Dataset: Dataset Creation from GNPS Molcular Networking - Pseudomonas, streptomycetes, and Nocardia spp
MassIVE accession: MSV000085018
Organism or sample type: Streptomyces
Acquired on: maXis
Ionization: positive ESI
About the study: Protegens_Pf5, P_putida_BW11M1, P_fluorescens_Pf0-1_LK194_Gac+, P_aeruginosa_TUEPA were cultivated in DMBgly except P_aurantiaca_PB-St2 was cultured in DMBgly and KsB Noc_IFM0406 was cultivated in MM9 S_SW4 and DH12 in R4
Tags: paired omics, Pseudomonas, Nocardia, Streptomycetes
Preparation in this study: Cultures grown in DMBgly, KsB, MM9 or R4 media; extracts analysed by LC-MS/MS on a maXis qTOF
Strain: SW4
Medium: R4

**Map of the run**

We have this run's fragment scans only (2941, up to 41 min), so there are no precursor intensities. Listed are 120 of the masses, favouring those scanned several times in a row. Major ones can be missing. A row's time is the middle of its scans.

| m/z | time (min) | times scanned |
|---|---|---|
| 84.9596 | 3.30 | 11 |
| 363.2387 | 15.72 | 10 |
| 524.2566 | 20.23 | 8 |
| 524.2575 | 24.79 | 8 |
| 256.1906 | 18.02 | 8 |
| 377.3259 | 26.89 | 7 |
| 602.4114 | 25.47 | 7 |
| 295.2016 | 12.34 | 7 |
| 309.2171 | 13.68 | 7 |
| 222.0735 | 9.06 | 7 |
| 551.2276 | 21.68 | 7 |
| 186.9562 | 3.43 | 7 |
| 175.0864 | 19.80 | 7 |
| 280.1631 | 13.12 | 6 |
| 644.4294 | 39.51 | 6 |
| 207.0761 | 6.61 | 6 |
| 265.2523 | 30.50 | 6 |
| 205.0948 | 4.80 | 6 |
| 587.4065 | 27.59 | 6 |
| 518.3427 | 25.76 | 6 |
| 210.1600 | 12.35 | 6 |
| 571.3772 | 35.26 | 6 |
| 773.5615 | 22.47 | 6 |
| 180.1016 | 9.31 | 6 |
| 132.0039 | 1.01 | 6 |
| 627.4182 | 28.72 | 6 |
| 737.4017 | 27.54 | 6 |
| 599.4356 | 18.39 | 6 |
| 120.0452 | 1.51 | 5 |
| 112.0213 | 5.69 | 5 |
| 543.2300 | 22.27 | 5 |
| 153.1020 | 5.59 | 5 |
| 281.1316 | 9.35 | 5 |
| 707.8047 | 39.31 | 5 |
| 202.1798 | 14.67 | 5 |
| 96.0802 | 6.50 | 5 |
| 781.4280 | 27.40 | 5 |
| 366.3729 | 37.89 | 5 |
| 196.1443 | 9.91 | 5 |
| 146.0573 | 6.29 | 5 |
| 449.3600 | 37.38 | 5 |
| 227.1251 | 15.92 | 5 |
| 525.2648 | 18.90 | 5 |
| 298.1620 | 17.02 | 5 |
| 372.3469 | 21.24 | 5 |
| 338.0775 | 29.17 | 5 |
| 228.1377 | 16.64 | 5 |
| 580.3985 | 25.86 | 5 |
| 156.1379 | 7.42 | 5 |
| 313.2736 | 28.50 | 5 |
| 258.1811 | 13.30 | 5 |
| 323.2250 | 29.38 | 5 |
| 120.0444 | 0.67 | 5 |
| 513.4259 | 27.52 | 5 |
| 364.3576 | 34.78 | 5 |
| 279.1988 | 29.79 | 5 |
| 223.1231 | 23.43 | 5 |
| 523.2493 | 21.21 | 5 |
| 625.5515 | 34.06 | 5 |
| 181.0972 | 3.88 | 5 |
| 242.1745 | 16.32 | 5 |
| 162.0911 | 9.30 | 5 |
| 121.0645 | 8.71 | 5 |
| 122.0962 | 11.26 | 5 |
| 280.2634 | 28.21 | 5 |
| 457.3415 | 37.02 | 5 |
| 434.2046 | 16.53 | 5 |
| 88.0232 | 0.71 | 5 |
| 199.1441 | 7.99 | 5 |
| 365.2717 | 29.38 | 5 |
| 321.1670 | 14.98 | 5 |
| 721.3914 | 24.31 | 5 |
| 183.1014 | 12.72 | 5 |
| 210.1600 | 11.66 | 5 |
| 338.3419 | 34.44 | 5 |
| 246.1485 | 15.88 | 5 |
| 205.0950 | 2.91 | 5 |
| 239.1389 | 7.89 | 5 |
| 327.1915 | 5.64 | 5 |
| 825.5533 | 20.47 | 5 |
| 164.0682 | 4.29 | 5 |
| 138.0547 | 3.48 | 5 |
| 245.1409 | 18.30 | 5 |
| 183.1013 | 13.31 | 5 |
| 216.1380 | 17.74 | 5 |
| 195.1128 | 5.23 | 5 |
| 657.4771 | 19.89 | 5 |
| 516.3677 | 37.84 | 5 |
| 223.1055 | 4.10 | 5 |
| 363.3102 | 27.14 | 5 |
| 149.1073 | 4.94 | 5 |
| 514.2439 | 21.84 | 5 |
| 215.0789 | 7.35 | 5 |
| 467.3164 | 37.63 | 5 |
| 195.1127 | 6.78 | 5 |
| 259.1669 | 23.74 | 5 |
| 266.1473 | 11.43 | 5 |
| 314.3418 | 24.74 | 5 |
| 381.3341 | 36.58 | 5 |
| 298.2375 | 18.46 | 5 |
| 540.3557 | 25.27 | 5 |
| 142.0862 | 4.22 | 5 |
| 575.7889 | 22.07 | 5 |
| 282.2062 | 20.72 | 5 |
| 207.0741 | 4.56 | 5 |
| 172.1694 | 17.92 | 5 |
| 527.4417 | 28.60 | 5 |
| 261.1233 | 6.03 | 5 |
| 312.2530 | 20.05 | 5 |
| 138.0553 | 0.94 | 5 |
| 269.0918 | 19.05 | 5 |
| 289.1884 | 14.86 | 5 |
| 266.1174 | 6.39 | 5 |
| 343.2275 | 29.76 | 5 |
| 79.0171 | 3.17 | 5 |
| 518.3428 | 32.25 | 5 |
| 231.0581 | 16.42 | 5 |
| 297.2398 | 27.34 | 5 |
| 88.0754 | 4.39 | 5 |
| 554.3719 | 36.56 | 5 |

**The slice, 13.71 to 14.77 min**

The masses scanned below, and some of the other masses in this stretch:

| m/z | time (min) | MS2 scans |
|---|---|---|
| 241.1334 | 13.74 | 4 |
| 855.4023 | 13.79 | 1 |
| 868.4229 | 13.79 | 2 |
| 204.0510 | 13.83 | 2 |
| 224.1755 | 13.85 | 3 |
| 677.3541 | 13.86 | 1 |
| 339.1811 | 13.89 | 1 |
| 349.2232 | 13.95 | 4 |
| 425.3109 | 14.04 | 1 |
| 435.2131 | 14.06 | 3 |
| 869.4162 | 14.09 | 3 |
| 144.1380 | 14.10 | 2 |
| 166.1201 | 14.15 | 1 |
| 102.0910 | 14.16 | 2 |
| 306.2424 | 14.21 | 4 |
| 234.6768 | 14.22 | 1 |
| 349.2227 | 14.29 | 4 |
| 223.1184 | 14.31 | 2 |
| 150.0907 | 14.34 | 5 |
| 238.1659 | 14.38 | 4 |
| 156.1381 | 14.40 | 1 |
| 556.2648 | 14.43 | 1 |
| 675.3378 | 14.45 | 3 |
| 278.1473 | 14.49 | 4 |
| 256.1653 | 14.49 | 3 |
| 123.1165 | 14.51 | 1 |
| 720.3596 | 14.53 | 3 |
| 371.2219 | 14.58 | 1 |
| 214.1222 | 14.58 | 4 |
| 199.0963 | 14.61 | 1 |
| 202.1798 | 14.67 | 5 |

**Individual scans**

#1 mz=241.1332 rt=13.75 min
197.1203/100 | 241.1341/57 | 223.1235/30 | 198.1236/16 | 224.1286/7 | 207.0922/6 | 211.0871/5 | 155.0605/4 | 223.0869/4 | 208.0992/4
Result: C15H17N2O+; most likely C15H16N2O as [M+H]+. No structure assigned.
Peak assignments: 155.0605: C10H7N2+ (loss of C5H10O); 197.1203: C14H15N+•; 207.0922: C14H11N2+; 211.0871: C13H11N2O+ (loss of C2H6); 223.1235: C15H15N2+ (loss of H2O); 241.1341: C15H17N2O+ (precursor)

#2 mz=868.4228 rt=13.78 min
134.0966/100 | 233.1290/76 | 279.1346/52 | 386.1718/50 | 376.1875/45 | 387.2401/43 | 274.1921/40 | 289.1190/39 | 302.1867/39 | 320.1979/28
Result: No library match. No formula scored well. Fragments with one fitting formula: 134.0966 C9H12N+.

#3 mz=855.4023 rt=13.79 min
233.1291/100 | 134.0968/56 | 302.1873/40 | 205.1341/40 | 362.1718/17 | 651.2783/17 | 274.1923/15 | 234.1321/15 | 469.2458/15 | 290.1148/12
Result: C44H55N8O10+; most likely C44H54N8O10 as [M+H]+. No structure assigned.
Possible structures for C44H54N8O10 [M+H]+ (probability): CCC1NC(=O)C(NC(=O)c2ncccc2O)C(C)OC(=O)C(c2ccccc2)NC(=O)C2CC(O)CN2C(=O)C(Cc2ccc(N(C)C)cc2)N(C)C(=O)C2CCCN2C1=O (in silico): 0.13; other: 0.87
Peak assignments: 134.0968: C9H12N+; 205.1341: C12H17N2O+; 233.1291: C13H17N2O2+; 274.1923: C16H24N3O+; 302.1873: C17H24N3O2+; 651.2783: C32H39N6O9+

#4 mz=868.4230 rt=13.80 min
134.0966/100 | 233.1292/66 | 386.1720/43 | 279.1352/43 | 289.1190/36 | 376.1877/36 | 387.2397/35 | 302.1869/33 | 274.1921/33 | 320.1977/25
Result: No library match. No formula scored well. Fragments with one fitting formula: 134.0966 C9H12N+.

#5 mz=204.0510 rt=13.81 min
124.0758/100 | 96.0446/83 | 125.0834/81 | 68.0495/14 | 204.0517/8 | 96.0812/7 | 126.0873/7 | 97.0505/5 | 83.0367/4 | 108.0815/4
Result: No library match. Ranked ion formulas (unconfirmed): C8H14NOS2+ 0.78. Under C8H14NOS2+: fragment formulas: 124.0758 C7H10NO+, 96.0812 C6H10N+, 96.0446 C5H6NO+, 68.0495 C4H6N+.

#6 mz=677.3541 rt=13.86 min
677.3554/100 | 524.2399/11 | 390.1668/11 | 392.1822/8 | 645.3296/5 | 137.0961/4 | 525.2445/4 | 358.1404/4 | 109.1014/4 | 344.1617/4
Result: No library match. Ranked ion formulas (unconfirmed): C37H49N4O8+ 0.19. Losses from the precursor: CH4O to 645.3296. Fragments with one fitting formula: 137.0961 C9H13O+, 109.1014 C8H13+.

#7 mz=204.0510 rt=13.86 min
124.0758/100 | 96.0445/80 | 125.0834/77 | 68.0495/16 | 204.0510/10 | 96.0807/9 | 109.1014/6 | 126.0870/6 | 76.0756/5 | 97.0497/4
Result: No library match. Ranked ion formulas (unconfirmed): C8H14NOS2+ 0.79. Under C8H14NOS2+: peaks explained: 124.0758 C7H10NO+, 109.1014 C8H13+, 96.0807 C6H10N+, 96.0445 C5H6NO+, 76.0756 C3H10NO+, 68.0495 C4H6N+.

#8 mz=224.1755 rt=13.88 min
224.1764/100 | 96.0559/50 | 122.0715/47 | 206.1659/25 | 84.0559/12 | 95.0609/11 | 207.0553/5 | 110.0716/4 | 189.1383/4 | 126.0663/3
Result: Composition C12H22N3O+; not identified further.
Peak assignments: 84.0559: C3H6N3+; 95.0609: C5H7N2+; 96.0559: C4H6N3+; 110.0716: C5H8N3+; 122.0715: C6H8N3+; 126.0663: C5H8N3O+ (loss of C7H14); 189.1383: C12H17N2+ (loss of H2O + NH3); 206.1659: C12H20N3+ (loss of H2O); 224.1764: C12H22N3O+ (precursor)

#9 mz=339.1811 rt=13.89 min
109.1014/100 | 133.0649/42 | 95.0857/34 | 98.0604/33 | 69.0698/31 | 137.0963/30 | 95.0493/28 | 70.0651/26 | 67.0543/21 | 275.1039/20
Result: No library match. Ranked ion formulas (unconfirmed): C19H23N4O2+ 0.46. Fragments with one fitting formula: 137.0963 C9H13O+, 109.1014 C8H13+, 98.0604 C5H8NO+, 95.0857 C7H11+, 95.0493 C6H7O+, 70.0651 C4H8N+, 69.0698 C5H9+, 67.0543 C5H7+. Often a marker: 70.0651 (proline immonium); isomers are possible.

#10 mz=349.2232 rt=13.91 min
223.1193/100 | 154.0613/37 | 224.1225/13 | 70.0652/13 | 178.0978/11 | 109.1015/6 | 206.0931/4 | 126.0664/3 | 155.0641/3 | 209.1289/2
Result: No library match. Ranked ion formulas (unconfirmed): C18H29N4O3+ 0.53. The first would be C18H28N4O3 as [M+H]+. Under C18H29N4O3+: assigned product ions: 223.1193 C10H15N4O2+, 178.0978 C9H12N3O+, 154.0613 C6H8N3O2+, 109.1015 C8H13+, 70.0652 C4H8N+.

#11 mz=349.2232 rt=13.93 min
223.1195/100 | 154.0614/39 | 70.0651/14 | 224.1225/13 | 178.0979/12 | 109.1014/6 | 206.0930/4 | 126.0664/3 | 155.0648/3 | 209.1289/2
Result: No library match. Ranked ion formulas (unconfirmed): C18H29N4O3+ 0.73. The first would be C18H28N4O3 as [M+H]+. Under C18H29N4O3+: fragments: 223.1195 C10H15N4O2+, 178.0979 C9H12N3O+, 154.0614 C6H8N3O2+, 109.1014 C8H13+, 70.0651 C4H8N+.

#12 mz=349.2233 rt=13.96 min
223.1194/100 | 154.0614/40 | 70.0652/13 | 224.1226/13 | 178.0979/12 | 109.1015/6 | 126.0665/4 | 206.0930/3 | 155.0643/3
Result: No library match. Ranked ion formulas (unconfirmed): C18H29N4O3+ 0.73. The first would be C18H28N4O3 as [M+H]+. Under C18H29N4O3+: fragment formulas: 223.1194 C10H15N4O2+, 178.0979 C9H12N3O+, 154.0614 C6H8N3O2+, 109.1015 C8H13+, 70.0652 C4H8N+.

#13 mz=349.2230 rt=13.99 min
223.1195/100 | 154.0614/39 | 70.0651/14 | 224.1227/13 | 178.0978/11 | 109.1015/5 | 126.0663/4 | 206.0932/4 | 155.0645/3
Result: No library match. Ranked ion formulas (unconfirmed): C18H29N4O3+ 0.77. The first would be C18H28N4O3 as [M+H]+. Under C18H29N4O3+: assigned ions: 223.1195 C10H15N4O2+, 178.0978 C9H12N3O+, 154.0614 C6H8N3O2+, 126.0663 C5H8N3O+, 109.1015 C8H13+, 70.0651 C4H8N+.

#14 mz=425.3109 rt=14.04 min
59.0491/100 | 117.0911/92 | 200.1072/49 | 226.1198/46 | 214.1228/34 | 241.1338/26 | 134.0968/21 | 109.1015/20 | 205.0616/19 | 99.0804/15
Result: [M+H]+ of C21H44O8, probably PPG (7), CC(O)COC(C)COC(C)COC(C)COC(C)COC(C)COC(C)CO. Likely class: Organooxygen compounds.
Possible structures for C21H44O8 [M+H]+ (probability): PPG (7), CC(O)COC(C)COC(C)COC(C)COC(C)COC(C)COC(C)CO: 0.83; CC(O)COCC(C)OCC(C)OCC(C)OCC(C)OCC(C)OCC(C)O: 0.07; other: 0.10
Peak assignments: 59.0491: C3H7O+; 99.0804: C6H11O+; 109.1015: C8H13+; 117.0911: C6H13O2+; 226.1198: C12H18O4+•

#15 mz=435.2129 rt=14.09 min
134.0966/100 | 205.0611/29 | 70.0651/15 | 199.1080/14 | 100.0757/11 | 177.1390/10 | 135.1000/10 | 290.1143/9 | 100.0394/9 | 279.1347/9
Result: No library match. No formula scored well. Fragments with one fitting formula: 134.0966 C9H12N+, 100.0757 C5H10NO+, 100.0394 C4H6NO2+, 70.0651 C4H8N+. Often a marker: 70.0651 (proline immonium); isomers are possible.

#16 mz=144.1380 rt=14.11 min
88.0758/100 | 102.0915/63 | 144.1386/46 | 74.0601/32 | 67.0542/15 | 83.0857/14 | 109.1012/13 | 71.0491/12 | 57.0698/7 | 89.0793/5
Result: Composition C8H18NO+; not identified further.
Peak assignments: 57.0698: C4H9+ (loss of C4H9NO); 67.0542: C5H7+; 71.0491: C4H7O+ (loss of C4H11N); 74.0601: C3H8NO+ (loss of C5H10); 83.0857: C6H11+ (loss of C2H7NO); 88.0758: C4H10NO+ (loss of C4H8); 102.0915: C5H12NO+ (loss of C3H6); 109.1012: C8H13+ (loss of H2O + NH3); 144.1386: C8H18NO+ (precursor)

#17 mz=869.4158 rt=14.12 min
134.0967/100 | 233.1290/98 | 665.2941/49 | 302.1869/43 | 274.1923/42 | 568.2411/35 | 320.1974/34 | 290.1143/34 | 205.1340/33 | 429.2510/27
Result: C45H57N8O10+; most likely C45H56N8O10 as [M+H]+. No structure assigned.
Possible structures for C45H56N8O10 [M+H]+ (probability): CCC1NC(=O)C(NC(=O)c2ncccc2O)C(C)OC(=O)C(c2ccccc2)NC(=O)C2CC(O)CCN2C(=O)C(Cc2ccc(N(C)C)cc2)N(C)C(=O)C2CCCN2C1=O (in silico): 0.18; other: 0.82
Peak assignments: 134.0967: C9H12N+; 205.1340: C12H17N2O+; 233.1290: C13H17N2O2+; 274.1923: C16H24N3O+; 302.1869: C17H24N3O2+; 320.1974: C17H26N3O3+; 568.2411: C28H34N5O8+; 665.2941: C33H41N6O9+

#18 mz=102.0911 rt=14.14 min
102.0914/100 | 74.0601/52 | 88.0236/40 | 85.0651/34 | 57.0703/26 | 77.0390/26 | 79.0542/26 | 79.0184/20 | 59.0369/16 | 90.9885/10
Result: Composition C5H12NO+; not identified further.

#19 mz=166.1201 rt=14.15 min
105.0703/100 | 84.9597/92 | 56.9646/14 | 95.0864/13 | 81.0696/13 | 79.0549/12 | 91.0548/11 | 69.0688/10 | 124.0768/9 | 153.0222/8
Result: Composition C8H17NNaO+; not identified further. Another ion of the same compound would help confirm this. Some main peaks are unassigned, so the spectrum may be mixed.

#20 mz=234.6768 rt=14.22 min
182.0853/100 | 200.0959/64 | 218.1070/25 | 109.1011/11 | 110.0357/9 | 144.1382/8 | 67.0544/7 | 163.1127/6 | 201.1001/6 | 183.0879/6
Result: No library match. No formula scored well.

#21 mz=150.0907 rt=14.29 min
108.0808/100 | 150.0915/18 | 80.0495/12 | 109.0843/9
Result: Tentatively 5-acetyl-2,3-dihydro-1H-pyrrolizine, CC(=O)c1ccc2n1CCC2 (C9H11NO, [M+H]+).
Possible structures for C9H11NO [M+H]+ (probability): 5-acetyl-2,3-dihydro-1H-pyrrolizine, CC(=O)c1ccc2n1CCC2: 0.51; other: 0.49
Peak assignments: 80.0495: C5H6N+ (loss of C4H6O); 108.0808: C7H10N+ (loss of C2H2O); 150.0915: C9H12NO+ (precursor)

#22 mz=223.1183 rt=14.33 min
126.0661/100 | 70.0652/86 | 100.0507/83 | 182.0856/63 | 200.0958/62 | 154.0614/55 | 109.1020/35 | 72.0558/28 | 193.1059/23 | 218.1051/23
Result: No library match. No formula scored well. Fragments with one fitting formula: 154.0614 C6H8N3O2+, 126.0661 C5H8N3O+, 100.0507 C3H6N3O+, 72.0558 C2H6N3+, 70.0652 C4H8N+. Often a marker: 70.0652 (proline immonium); isomers are possible.

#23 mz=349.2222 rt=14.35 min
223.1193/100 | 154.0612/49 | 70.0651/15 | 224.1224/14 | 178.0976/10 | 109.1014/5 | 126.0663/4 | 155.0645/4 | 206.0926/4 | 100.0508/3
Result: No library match. Ranked ion formulas (unconfirmed): C18H29N4O3+ 0.11. Fragments with one fitting formula: 154.0612 C6H8N3O2+, 70.0651 C4H8N+.

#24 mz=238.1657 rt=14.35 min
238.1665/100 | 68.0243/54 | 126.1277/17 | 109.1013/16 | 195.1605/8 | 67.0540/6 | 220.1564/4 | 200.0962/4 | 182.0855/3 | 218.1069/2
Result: Best ion formula, uncertain: C11H20N5O+.
Peak assignments: 67.0540: C5H7+; 109.1013: C8H13+; 126.1277: C8H16N+; 195.1605: C10H19N4+ (loss of HNCO); 220.1564: C11H18N5+ (loss of H2O); 238.1665: C11H20N5O+ (precursor)

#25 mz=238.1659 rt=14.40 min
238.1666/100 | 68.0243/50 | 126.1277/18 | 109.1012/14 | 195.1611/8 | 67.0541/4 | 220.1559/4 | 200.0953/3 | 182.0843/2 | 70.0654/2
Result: Best ion formula, uncertain: C11H20N5O+.
Peak assignments: 67.0541: C5H7+; 109.1012: C8H13+; 126.1277: C8H16N+; 195.1611: C10H19N4+ (loss of HNCO); 220.1559: C11H18N5+ (loss of H2O); 238.1666: C11H20N5O+ (precursor)

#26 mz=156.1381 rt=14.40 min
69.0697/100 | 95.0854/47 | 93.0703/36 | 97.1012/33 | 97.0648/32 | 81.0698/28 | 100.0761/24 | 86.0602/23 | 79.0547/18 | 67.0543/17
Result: Composition C9H18NO+; not identified further.
Peak assignments: 67.0543: C5H7+ (loss of C4H11NO); 69.0697: C5H9+ (loss of C4H9NO); 79.0547: C6H7+; 81.0698: C6H9+ (loss of C3H9NO); 86.0602: C4H8NO+ (loss of C5H10); 93.0703: C7H9+; 95.0854: C7H11+ (loss of C2H7NO); 97.0648: C6H9O+ (loss of C3H9N); 97.1012: C7H13+ (loss of C2H5NO); 100.0761: C5H10NO+ (loss of C4H8)

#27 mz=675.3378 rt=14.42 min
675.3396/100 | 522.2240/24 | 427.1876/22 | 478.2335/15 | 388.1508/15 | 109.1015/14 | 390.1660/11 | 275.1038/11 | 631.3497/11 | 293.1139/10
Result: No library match. No formula scored well. Losses from the precursor: CO2 to 631.3497. Fragments with one fitting formula: 109.1015 C8H13+.

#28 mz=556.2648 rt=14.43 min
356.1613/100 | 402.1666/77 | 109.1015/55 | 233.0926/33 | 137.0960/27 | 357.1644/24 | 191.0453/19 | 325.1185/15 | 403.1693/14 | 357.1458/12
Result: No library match. No formula scored well. Fragments with one fitting formula: 137.0960 C9H13O+, 109.1015 C8H13+.

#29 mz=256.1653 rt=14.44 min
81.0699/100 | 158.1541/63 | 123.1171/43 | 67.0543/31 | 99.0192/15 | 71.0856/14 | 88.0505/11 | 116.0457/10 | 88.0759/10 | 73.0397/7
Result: C12H22N3O3+; most likely C12H21N3O3 as [M+H]+. No structure assigned.
Possible structures for C12H21N3O3 [M+H]+ (probability): CCCCCCCCC(=O)NC1NC(=O)NC1=O (in silico): 0.11; other: 0.89
Peak assignments: 67.0543: C5H7+; 71.0856: C5H11+; 73.0397: C2H5N2O+; 81.0699: C6H9+; 88.0759: C4H10NO+; 99.0192: C3H3N2O2+; 116.0457: C3H6N3O2+; 123.1171: C9H15+; 158.1541: C9H20NO+ (loss of C3H2N2O2)

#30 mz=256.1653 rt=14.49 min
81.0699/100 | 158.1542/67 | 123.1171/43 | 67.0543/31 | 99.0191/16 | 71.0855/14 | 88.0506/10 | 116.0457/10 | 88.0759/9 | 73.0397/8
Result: C12H22N3O3+; most likely C12H21N3O3 as [M+H]+. No structure assigned.
Possible structures for C12H21N3O3 [M+H]+ (probability): CCCCCCCCC(=O)NC1NC(=O)NC1=O (in silico): 0.11; other: 0.89
Peak assignments: 67.0543: C5H7+; 71.0855: C5H11+; 73.0397: C2H5N2O+; 81.0699: C6H9+; 88.0759: C4H10NO+; 99.0191: C3H3N2O2+; 116.0457: C3H6N3O2+; 123.1171: C9H15+; 158.1542: C9H20NO+ (loss of C3H2N2O2)

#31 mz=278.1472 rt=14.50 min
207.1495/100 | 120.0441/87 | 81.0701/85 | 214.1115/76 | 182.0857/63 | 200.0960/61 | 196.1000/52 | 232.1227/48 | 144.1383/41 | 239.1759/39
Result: Appears at about the same time as scan 29, and the two masses fit one molecule, C12H21N3O3, as [M+H]+ there and [M+Na]+ here. The ion is then C12H21N3NaO3+.

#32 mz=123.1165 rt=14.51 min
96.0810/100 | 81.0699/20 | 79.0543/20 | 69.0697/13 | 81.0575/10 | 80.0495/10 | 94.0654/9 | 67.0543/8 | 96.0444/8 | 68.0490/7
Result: Best ion formula, uncertain: C9H15+. This spectrum alone may not be enough to confirm it. Some main peaks are unassigned, so the spectrum may be mixed.

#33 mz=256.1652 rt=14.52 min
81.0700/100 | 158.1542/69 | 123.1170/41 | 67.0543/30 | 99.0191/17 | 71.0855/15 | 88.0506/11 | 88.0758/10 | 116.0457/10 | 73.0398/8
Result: C12H22N3O3+; most likely C12H21N3O3 as [M+H]+. No structure assigned.
Possible structures for C12H21N3O3 [M+H]+ (probability): CCCCCCCCC(=O)NC1NC(=O)NC1=O (in silico): 0.11; other: 0.89
Peak assignments: 67.0543: C5H7+; 71.0855: C5H11+; 73.0398: C2H5N2O+; 81.0700: C6H9+; 88.0758: C4H10NO+; 99.0191: C3H3N2O2+; 116.0457: C3H6N3O2+; 123.1170: C9H15+; 158.1542: C9H20NO+ (loss of C3H2N2O2)

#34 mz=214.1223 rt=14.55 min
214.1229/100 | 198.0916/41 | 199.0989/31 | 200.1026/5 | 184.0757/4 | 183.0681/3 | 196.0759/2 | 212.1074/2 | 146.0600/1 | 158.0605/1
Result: Composition C14H16NO+; not identified further.
Peak assignments: 184.0757: C12H10NO+ (loss of C2H6); 198.0916: C13H12NO+ (loss of CH4); 199.0989: C13H13NO+•; 214.1229: C14H16NO+ (precursor)

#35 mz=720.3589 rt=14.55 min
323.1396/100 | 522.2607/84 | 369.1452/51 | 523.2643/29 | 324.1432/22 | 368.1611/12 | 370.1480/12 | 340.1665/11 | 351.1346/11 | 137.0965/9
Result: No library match. No formula scored well. Fragments with one fitting formula: 137.0965 C9H13O+.

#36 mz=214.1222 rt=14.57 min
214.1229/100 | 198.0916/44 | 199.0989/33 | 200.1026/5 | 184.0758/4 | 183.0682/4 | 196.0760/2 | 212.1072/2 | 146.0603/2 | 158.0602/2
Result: Composition C14H16NO+; not identified further.
Peak assignments: 184.0758: C12H10NO+ (loss of C2H6); 198.0916: C13H12NO+ (loss of CH4); 199.0989: C13H13NO+•; 214.1229: C14H16NO+ (precursor)

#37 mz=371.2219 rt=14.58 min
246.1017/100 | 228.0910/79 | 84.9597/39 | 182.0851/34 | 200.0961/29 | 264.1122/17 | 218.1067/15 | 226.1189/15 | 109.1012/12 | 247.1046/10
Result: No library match. No formula scored well. Fragments with one fitting formula: 109.1012 C8H13+.

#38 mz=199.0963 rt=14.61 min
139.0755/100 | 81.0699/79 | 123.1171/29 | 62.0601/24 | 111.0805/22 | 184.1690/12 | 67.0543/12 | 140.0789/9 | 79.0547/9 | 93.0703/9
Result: Composition C10H15O4+; not identified further.
Possible structures for C10H14O4 [M+H]+ (probability): COC(=O)C1(C)CCC2CC1C(=O)O2: 0.05; CC(=O)OC1CCCC2COC(=O)C21: 0.05; 3,10-dioxatricyclo[4.3.1.02,4]decan-7-yl acetate, CC(=O)OC1CCC2OC1CC1OC21: 0.04; other: 0.86
Peak assignments: 67.0543: C5H7+; 79.0547: C6H7+; 81.0699: C6H9+; 93.0703: C7H9+; 111.0805: C7H11O+ (loss of C3H4O3); 139.0755: C8H11O2+ (loss of C2H4O2)

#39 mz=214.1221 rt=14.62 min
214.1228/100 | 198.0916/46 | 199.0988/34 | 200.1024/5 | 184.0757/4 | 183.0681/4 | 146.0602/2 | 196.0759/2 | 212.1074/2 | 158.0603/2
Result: Composition C14H16NO+; not identified further.
Peak assignments: 146.0602: C9H8NO+ (loss of C5H8); 184.0757: C12H10NO+ (loss of C2H6); 198.0916: C13H12NO+ (loss of CH4); 199.0988: C13H13NO+•; 214.1228: C14H16NO+ (precursor)

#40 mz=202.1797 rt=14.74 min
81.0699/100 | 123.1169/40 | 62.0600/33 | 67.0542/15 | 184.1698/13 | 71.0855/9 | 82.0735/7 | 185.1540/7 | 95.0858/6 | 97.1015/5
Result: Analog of Ala-C9:0 (CCCCCCCCC(=O)NC(C)C(=O)O); mass difference -27.9949, -CO. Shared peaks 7, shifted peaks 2. Formula C11H23NO2, [M+H]+. The formula is firmer than the structure.
Peak assignments: 62.0600: C2H8NO+; 81.0699: C6H9+; 95.0858: C7H11+; 97.1015: C7H13+; 123.1169: C9H15+

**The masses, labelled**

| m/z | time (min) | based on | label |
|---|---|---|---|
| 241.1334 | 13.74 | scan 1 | probably C15H16N2O [M+H]+ |
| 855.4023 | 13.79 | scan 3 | probably C44H54N8O10 [M+H]+ |
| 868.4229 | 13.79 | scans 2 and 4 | unknown |
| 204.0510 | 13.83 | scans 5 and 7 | unknown |
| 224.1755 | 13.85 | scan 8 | C12H22N3O+ |
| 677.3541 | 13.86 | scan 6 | unknown |
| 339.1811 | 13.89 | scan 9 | unknown |
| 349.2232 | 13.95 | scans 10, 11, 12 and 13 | unknown |
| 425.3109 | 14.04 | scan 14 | likely PPG (7), C21H44O8 [M+H]+, usually a lab contaminant |
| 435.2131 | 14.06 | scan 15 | unknown |
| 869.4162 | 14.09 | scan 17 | probably C45H56N8O10 [M+H]+ |
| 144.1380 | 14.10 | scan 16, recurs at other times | C8H18NO+ (perhaps background, or a peak's tail) |
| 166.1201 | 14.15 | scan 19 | probably C8H17NNaO+ (the spectrum may be mixed) |
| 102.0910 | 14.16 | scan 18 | probably C5H12NO+ |
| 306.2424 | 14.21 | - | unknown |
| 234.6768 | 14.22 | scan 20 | unknown |
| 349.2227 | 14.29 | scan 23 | unknown |
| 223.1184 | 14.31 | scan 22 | unknown |
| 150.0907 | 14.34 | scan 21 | tentatively 5-acetyl-2,3-dihydro-1H-pyrrolizine, C9H11NO [M+H]+ |
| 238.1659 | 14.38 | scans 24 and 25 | tentatively C11H20N5O+ |
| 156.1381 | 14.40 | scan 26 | C9H18NO+ |
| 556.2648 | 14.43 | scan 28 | unknown |
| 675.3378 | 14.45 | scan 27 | unknown |
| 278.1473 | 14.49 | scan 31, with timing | probably [M+Na]+ of the molecule that gives 256.1653 (C12H21N3O3) |
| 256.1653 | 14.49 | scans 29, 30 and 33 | probably C12H21N3O3 [M+H]+ |
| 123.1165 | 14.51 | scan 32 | tentatively C9H15+ (the spectrum may be mixed) |
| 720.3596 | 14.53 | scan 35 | unknown |
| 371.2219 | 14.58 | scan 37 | unknown |
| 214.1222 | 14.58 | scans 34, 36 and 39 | C14H16NO+ |
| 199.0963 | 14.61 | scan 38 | C10H15O4+ |
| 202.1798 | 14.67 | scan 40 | probably C11H23NO2 [M+H]+ |

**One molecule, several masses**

- At 14.49 min, 2 masses probably come from one molecule, C12H21N3O3: 256.1653 [M+H]+ and 278.1473 [M+Na]+.